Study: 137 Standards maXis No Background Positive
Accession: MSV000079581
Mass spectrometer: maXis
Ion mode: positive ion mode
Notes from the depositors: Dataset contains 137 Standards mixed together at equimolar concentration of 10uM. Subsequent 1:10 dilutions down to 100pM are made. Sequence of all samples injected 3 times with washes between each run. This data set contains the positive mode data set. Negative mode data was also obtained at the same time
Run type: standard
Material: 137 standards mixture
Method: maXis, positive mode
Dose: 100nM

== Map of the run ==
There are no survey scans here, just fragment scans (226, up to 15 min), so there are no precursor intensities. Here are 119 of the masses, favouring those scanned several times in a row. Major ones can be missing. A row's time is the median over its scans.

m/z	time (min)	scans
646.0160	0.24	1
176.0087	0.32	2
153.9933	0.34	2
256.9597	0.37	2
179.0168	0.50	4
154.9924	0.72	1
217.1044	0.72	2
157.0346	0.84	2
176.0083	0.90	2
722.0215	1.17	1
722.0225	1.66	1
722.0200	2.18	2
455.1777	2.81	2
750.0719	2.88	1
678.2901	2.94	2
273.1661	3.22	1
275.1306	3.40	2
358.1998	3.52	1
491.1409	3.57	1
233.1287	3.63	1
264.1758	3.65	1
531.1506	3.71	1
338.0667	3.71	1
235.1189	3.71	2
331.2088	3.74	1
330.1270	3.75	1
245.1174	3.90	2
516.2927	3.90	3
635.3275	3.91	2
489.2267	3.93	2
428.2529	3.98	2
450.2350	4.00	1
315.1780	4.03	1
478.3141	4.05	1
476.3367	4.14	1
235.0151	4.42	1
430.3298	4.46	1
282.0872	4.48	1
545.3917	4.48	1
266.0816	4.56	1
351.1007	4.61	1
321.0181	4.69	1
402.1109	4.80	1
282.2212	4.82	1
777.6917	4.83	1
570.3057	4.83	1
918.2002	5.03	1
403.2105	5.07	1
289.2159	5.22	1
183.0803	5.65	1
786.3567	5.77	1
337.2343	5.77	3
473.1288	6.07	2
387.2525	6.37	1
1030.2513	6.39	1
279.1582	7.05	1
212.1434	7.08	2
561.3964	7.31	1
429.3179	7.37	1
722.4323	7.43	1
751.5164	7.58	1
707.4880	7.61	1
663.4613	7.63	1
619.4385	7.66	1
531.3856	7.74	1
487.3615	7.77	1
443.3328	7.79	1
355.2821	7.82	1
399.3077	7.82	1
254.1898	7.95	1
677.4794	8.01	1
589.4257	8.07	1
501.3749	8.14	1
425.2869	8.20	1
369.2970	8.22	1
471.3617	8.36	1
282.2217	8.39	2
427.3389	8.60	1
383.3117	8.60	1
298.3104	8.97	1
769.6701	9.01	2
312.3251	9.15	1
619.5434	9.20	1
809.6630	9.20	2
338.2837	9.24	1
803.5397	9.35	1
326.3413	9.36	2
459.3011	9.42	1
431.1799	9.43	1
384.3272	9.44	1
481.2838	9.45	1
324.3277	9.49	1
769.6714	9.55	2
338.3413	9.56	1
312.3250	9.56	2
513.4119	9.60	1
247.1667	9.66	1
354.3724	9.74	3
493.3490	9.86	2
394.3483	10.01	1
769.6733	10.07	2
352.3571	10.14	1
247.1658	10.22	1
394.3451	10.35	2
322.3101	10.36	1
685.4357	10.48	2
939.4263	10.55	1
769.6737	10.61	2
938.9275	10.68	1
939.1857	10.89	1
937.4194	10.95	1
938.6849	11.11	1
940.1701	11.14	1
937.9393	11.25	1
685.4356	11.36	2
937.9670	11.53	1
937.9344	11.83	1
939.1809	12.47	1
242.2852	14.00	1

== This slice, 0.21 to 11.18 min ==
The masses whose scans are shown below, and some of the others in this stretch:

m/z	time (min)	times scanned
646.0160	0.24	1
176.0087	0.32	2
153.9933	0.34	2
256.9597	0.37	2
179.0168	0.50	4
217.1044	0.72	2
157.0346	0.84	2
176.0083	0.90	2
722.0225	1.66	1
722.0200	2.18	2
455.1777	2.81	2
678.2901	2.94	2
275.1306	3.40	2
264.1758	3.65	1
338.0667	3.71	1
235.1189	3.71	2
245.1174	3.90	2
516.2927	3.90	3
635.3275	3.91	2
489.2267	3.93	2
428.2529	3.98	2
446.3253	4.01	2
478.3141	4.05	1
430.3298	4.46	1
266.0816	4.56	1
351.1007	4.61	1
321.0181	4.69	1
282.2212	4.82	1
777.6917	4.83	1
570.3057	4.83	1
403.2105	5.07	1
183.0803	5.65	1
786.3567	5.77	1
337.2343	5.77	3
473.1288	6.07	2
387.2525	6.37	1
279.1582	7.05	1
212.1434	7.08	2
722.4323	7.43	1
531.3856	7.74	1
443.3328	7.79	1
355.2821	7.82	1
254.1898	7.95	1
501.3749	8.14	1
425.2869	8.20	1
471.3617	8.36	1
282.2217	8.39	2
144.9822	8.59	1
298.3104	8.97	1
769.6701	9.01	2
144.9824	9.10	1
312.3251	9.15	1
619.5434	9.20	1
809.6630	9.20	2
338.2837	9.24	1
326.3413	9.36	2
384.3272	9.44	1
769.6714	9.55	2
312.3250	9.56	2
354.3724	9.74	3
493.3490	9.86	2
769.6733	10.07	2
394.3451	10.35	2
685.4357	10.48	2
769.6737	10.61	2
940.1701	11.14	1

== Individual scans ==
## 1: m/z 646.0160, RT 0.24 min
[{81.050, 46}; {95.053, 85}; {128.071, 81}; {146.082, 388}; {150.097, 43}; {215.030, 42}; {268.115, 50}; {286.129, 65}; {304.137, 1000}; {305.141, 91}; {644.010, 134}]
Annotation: Low-mass fragments fit 146.082 C6H12NO3+, 128.071 C6H10NO2+.

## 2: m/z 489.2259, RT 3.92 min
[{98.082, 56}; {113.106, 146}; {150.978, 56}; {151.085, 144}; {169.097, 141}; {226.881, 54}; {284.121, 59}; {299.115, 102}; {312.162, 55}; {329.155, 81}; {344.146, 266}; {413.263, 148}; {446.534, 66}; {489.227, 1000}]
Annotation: Tentatively Vardenafil, CCCc1nc(C)c2c(=O)nc(-c3cc(S(=O)(=O)N4CCN(CC)CC4)ccc3OCC)[nH]n12 (C23H32N6O4S, [M+H]+). Class: Benzene and substituted derivatives.
Structure candidates for C23H32N6O4S [M+H]+, most likely first: Vardenafil, CCCc1nc(C)c2c(=O)nc(-c3cc(S(=O)(=O)N4CCN(CC)CC4)ccc3OCC)[nH]n12, p=58%; none of these, p=42%
Peak formulas, by exact mass: 113.106 C6H13N2+; 151.085 C8H11N2O+; 169.097 C8H13N2O2+; 284.121 C16H18N3S+; 312.162 C16H26NO3S+ loss of C7H7N5O; 344.146 C17H20N4O4+•; 413.263 C22H33N6O2+ loss of CO2S; 489.227 C23H33N6O4S+ precursor

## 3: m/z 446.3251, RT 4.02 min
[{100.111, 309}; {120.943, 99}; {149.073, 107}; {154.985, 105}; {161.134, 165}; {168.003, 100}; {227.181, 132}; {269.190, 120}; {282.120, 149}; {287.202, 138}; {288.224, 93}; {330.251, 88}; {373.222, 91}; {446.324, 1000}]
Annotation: Tentative composition C27H44NO4+.

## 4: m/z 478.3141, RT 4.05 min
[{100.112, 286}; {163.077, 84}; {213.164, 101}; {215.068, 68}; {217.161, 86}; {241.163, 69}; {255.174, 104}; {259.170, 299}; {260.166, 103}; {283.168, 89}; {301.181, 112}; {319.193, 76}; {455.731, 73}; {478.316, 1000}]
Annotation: Low-mass fragments fit 100.112 C6H14N+.

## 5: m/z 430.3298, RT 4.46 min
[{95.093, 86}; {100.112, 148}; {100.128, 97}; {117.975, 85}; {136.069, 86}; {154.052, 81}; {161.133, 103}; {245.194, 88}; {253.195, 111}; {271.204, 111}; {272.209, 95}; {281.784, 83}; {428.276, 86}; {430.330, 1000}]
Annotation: Tentative composition C27H44NO3+. This scan alone may not settle the call.

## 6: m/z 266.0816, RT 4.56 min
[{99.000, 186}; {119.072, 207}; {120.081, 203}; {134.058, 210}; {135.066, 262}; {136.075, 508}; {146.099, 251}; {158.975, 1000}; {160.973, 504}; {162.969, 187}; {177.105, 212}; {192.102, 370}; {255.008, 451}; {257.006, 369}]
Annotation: No annotation.

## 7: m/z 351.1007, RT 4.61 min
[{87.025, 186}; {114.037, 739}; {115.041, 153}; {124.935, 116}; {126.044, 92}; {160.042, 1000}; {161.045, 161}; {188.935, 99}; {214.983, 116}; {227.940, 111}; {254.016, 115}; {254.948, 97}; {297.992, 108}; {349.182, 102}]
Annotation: [M+H]+ of C16H18N2O5S; probably penicillin v, CC1(C)SC2C(NC(=O)COc3ccccc3)C(=O)N2C1C(=O)O or a near isomer.
Structure candidates for C16H18N2O5S [M+H]+, most likely first: penicillin v, CC1(C)SC2C(NC(=O)COc3ccccc3)C(=O)N2C1C(=O)O, p=38%; Penicillin X, CC1(C)SC2C(NC(=O)Cc3ccc(O)cc3)C(=O)N2C1C(=O)O, p=5%; none of these, p=57%
Peak formulas, by exact mass: 114.037 C5H8NS+; 160.042 C6H10NO2S+ loss of C10H9NO3

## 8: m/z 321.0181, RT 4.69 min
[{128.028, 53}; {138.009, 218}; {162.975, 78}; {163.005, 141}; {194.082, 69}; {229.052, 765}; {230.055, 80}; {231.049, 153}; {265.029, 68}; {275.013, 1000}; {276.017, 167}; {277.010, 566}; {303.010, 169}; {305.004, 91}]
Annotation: Tentatively lorazepam, O=C1Nc2ccc(Cl)cc2C(c2ccccc2Cl)=NC1O (C15H10Cl2N2O2, [M+H]+). Class: Benzodiazepines.
Structure candidates for C15H10Cl2N2O2 [M+H]+, most likely first: lorazepam, O=C1Nc2ccc(Cl)cc2C(c2ccccc2Cl)=NC1O, p=62%; O=C1Cc2ccc(Cl)nc2C(c2ccccc2Cl)=NC1O, p=11%; O=C1C(O)N=C(c2ccccc2Cl)c2ccccc2N1Cl, p=6%; O=C1CN(O)C(c2ccccc2Cl)=c2cc(Cl)ccc2=N1, p=4%; none of these, p=17%
Peak formulas, by exact mass: 138.009 C7H5ClN+ loss of C8H6ClNO2; 163.005 C8H4ClN2+ loss of C7H7ClO2; 229.052 C13H10ClN2+ loss of C2HClO2; 265.029 C13H11Cl2N2+ loss of C2O2; 275.013 C14H9Cl2N2+ loss of CH2O2; 303.010 C15H9Cl2N2O+ loss of H2O

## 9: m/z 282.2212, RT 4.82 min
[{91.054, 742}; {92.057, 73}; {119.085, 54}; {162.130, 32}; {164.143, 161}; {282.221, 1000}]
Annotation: Tentatively Alverine, CCN(CCCc1ccccc1)CCCc1ccccc1 (C20H27N, [M+H]+). This scan alone may not settle the call.
Structure candidates for C20H27N [M+H]+, most likely first: Alverine, CCN(CCCc1ccccc1)CCCc1ccccc1, p=54%; 5-phenyl-N-(3-phenylpropyl)pentan-1-amine, c1ccc(CCCCCNCCCc2ccccc2)cc1, p=6%; N-benzyl-7-phenylheptan-1-amine, c1ccc(CCCCCCCNCc2ccccc2)cc1, p=4%; none of these, p=36%
Peak formulas, by exact mass: 91.054 C7H7+ loss of C13H21N; 119.085 C9H11+ loss of C11H17N; 164.143 C11H18N+ loss of C9H10; 282.221 C20H28N+ precursor

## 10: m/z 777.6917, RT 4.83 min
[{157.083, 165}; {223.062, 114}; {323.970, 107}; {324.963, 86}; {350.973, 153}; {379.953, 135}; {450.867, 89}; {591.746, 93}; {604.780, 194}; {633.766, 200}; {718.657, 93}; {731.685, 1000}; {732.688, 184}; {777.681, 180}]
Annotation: Ion formula C47H94NaO6+; adduct and structure open. This scan alone may not settle the call.
Peak formulas, by exact mass: 157.083 C6H14NaO3+; 731.685 C46H92NaO4+ loss of CH2O2

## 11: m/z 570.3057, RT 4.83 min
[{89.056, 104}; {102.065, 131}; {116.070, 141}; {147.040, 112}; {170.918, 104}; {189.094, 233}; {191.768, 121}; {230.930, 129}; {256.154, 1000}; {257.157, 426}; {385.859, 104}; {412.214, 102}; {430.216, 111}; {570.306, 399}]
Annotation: Low-mass fragments fit 116.070 C5H10NO2+, 102.065 C3H8N3O+.

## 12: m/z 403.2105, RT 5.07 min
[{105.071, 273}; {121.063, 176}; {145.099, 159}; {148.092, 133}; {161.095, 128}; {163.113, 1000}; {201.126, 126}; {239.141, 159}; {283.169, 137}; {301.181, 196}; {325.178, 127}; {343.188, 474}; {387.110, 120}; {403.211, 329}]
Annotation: Likely Cortisone acetate, CC(=O)OCC(=O)C1(O)CCC2C3CCC4=CC(=O)CCC4(C)C3C(=O)CC21C (C23H30O6, [M+H]+). Class: Steroids and steroid derivatives.
Structure candidates for C23H30O6 [M+H]+, most likely first: Cortisone acetate, CC(=O)OCC(=O)C1(O)CCC2C3CCC4=CC(=O)CCC4(C)C3C(=O)CC21C, p=77%; CC12CCC(=O)CC1=CCC1C2C(=O)CC2(C)C1CCC21OCOC12COCO2, p=6%; CC(=O)OC1(C(=O)CO)CCC2C3CCC4=CC(=O)CCC4(C)C3C(=O)CC21C, p=4%; none of these, p=13%
Peak formulas, by exact mass: 161.095 C11H13O+; 163.113 C11H15O+; 201.126 C14H17O+; 239.141 C17H19O+ loss of C6H12O5; 283.169 C19H23O2+ loss of C4H8O4; 301.181 C19H25O3+ (*C1(O)CCC2C3CCC4=CC(=O)CCC4(C)C3C(=O)CC21C); 325.178 C21H25O3+ loss of C2H6O3; 343.188 C21H27O4+ (*CC(=O)C1(O)CCC2C3CCC4=CC(=O)CCC4(C)C3C(=O)CC21C); 403.211 C23H31O6+ precursor

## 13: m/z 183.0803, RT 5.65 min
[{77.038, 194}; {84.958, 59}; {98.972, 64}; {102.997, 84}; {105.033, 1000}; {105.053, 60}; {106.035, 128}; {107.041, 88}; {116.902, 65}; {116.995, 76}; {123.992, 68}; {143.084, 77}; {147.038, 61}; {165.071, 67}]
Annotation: Tentatively Benzophenone, O=C(c1ccccc1)c1ccccc1 (C13H10O, [M+H]+). This scan alone may not settle the call.
Structure candidates for C13H10O [M+H]+, most likely first: Benzophenone, O=C(c1ccccc1)c1ccccc1, p=54%; none of these, p=46%
Peak formulas, by exact mass: 77.038 C6H5+ loss of C7H6O; 105.033 C7H5O+ loss of C6H6

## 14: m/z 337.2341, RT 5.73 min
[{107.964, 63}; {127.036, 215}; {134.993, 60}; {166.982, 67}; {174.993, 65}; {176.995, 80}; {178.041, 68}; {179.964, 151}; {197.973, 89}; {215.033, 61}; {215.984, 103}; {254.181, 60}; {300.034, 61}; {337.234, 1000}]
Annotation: No annotation.

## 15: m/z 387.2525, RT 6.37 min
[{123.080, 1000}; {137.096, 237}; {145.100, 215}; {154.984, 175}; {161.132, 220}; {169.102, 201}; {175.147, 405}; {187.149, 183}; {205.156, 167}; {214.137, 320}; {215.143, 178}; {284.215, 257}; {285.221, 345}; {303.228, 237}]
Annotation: [M+H]+ of C24H34O4; probably Medroxyprogesterone acetate, CC(=O)OC1(C(C)=O)CCC2C3CC(C)C4=CC(=O)CCC4(C)C3CCC21C or a near isomer.

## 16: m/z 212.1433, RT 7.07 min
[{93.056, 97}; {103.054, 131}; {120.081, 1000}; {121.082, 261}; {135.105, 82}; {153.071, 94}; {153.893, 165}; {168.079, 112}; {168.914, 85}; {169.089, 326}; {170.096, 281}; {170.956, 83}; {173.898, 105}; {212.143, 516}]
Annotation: Ion C15H18N+, likely [M+H]+ of C15H17N; structure open.
Peak formulas, by exact mass: 103.054 C8H7+ loss of C7H11N; 120.081 C8H10N+ loss of C7H8; 169.089 C12H11N+•; 170.096 C12H12N+ loss of C3H6; 212.143 C15H18N+ precursor

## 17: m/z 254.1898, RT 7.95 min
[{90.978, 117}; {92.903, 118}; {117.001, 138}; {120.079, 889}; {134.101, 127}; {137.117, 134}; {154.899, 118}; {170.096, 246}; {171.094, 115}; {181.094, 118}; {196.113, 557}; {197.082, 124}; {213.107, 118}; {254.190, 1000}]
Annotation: Tentative composition C18H24N+.

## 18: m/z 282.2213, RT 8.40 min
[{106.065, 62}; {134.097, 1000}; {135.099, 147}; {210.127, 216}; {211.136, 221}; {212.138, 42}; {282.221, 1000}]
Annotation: Tentatively N-phenyl-4-(2,4,4-trimethylpentan-2-yl)aniline, CC(C)(C)CC(C)(C)c1ccc(Nc2ccccc2)cc1 (C20H27N, [M+H]+). Class: Benzene and substituted derivatives.
Structure candidates for C20H27N [M+H]+, most likely first: N-phenyl-4-(2,4,4-trimethylpentan-2-yl)aniline, CC(C)(C)CC(C)(C)c1ccc(Nc2ccccc2)cc1, p=55%; DBDPA, CC(C)(C)c1ccc(Nc2ccc(C(C)(C)C)cc2)cc1, p=10%; 4-(2-methylheptan-2-yl)-N-phenylaniline, CCCCCC(C)(C)c1ccc(Nc2ccccc2)cc1, p=6%; none of these, p=29%
Peak formulas, by exact mass: 106.065 C7H8N+ loss of C13H20; 134.097 C9H12N+ loss of C11H16; 210.127 C15H16N+ loss of C5H12; 211.136 C15H17N+•; 282.221 C20H28N+ precursor

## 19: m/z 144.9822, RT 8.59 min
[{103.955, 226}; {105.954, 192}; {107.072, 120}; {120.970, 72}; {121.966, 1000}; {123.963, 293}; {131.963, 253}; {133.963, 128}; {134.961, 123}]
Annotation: Likely inorganic or metal-containing ion.

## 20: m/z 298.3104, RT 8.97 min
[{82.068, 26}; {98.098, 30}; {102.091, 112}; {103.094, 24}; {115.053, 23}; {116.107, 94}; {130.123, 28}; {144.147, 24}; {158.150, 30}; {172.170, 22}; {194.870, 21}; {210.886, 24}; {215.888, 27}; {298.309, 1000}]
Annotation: Ion formula C19H40NO+; adduct and structure open.

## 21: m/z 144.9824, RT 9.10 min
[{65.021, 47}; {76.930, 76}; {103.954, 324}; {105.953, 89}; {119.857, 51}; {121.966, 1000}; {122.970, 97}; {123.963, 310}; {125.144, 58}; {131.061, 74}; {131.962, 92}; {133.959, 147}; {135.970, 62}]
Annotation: Likely inorganic or metal-containing ion.

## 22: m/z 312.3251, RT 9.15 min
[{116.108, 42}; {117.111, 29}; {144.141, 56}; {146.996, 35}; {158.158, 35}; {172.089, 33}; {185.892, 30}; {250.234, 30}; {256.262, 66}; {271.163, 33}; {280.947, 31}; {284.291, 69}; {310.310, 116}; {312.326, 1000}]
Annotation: Tentative composition C20H42NO+.

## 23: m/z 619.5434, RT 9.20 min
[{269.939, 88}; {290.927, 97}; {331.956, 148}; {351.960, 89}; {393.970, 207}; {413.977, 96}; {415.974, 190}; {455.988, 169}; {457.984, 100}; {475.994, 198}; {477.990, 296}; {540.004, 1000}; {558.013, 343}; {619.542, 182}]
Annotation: Likely inorganic or metal-containing ion.

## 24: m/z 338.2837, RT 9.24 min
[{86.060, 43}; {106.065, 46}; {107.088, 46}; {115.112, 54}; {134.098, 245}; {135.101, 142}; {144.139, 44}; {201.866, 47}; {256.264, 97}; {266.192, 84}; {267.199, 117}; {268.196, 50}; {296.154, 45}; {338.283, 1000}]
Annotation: Tentative composition C24H36N+.

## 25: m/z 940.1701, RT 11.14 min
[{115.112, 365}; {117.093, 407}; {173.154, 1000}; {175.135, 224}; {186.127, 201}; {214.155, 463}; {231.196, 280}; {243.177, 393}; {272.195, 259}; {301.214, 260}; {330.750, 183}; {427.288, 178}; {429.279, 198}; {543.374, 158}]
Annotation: Low-mass fragments fit 173.154 C10H21O2+, 115.112 C7H15O+.

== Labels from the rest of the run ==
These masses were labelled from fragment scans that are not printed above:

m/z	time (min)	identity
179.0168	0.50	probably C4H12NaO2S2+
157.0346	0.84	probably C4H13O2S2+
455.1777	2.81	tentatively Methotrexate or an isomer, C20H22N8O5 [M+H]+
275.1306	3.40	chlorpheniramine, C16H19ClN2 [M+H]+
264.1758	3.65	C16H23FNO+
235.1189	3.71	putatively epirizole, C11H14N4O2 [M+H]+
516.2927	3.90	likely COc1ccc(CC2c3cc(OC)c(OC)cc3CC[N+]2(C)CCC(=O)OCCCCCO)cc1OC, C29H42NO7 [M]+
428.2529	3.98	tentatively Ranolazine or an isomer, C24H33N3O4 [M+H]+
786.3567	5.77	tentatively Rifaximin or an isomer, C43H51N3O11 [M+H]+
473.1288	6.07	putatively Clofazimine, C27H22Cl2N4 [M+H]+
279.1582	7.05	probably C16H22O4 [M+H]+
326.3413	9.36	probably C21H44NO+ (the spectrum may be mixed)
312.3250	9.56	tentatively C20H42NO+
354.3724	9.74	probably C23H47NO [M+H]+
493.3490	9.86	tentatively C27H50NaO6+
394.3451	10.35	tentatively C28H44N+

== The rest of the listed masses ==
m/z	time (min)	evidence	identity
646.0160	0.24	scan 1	unknown
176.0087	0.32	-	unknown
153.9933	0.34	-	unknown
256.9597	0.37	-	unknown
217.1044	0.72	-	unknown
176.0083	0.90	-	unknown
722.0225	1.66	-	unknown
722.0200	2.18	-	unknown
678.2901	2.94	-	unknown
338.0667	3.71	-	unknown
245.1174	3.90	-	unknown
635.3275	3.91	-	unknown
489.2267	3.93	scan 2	tentatively Vardenafil, C23H32N6O4S [M+H]+
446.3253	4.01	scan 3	tentatively C27H44NO4+
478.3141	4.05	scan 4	unknown
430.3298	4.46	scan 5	tentatively C27H44NO3+
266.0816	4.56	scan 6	unknown
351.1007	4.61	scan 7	likely penicillin v or an isomer, C16H18N2O5S [M+H]+
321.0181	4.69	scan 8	tentatively lorazepam, C15H10Cl2N2O2 [M+H]+
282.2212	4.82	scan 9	tentatively Alverine, C20H27N [M+H]+
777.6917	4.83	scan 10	probably C47H94NaO6+
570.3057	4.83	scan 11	unknown
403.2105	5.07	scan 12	likely Cortisone acetate, C23H30O6 [M+H]+
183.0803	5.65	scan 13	tentatively Benzophenone, C13H10O [M+H]+, usually a lab contaminant
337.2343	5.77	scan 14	unknown
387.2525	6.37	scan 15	likely Medroxyprogesterone acetate or an isomer, C24H34O4 [M+H]+
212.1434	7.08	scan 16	probably C15H17N [M+H]+
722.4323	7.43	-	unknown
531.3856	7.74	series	likely an ethoxylated polymer, in a series with steps of C2H4O
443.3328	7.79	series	likely an ethoxylated polymer, in a series with steps of C2H4O
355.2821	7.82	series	likely an ethoxylated polymer, in a series with steps of C2H4O
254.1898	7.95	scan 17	tentatively C18H24N+
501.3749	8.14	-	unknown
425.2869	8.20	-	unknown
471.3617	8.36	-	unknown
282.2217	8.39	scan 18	tentatively N-phenyl-4-(2,4,4-trimethylpentan-2-yl)aniline, C20H27N [M+H]+, usually a lab contaminant
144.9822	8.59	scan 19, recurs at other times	probably an inorganic or metal-containing ion (perhaps background, or a peak's tail)
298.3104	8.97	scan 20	probably C19H40NO+
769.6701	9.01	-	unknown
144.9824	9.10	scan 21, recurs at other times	probably an inorganic or metal-containing ion (perhaps background, or a peak's tail)
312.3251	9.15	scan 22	tentatively C20H42NO+
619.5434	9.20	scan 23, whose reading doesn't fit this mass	unknown
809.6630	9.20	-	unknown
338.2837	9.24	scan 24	tentatively C24H36N+
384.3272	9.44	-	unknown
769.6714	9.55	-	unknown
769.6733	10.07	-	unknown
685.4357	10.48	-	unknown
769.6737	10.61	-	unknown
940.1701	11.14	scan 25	unknown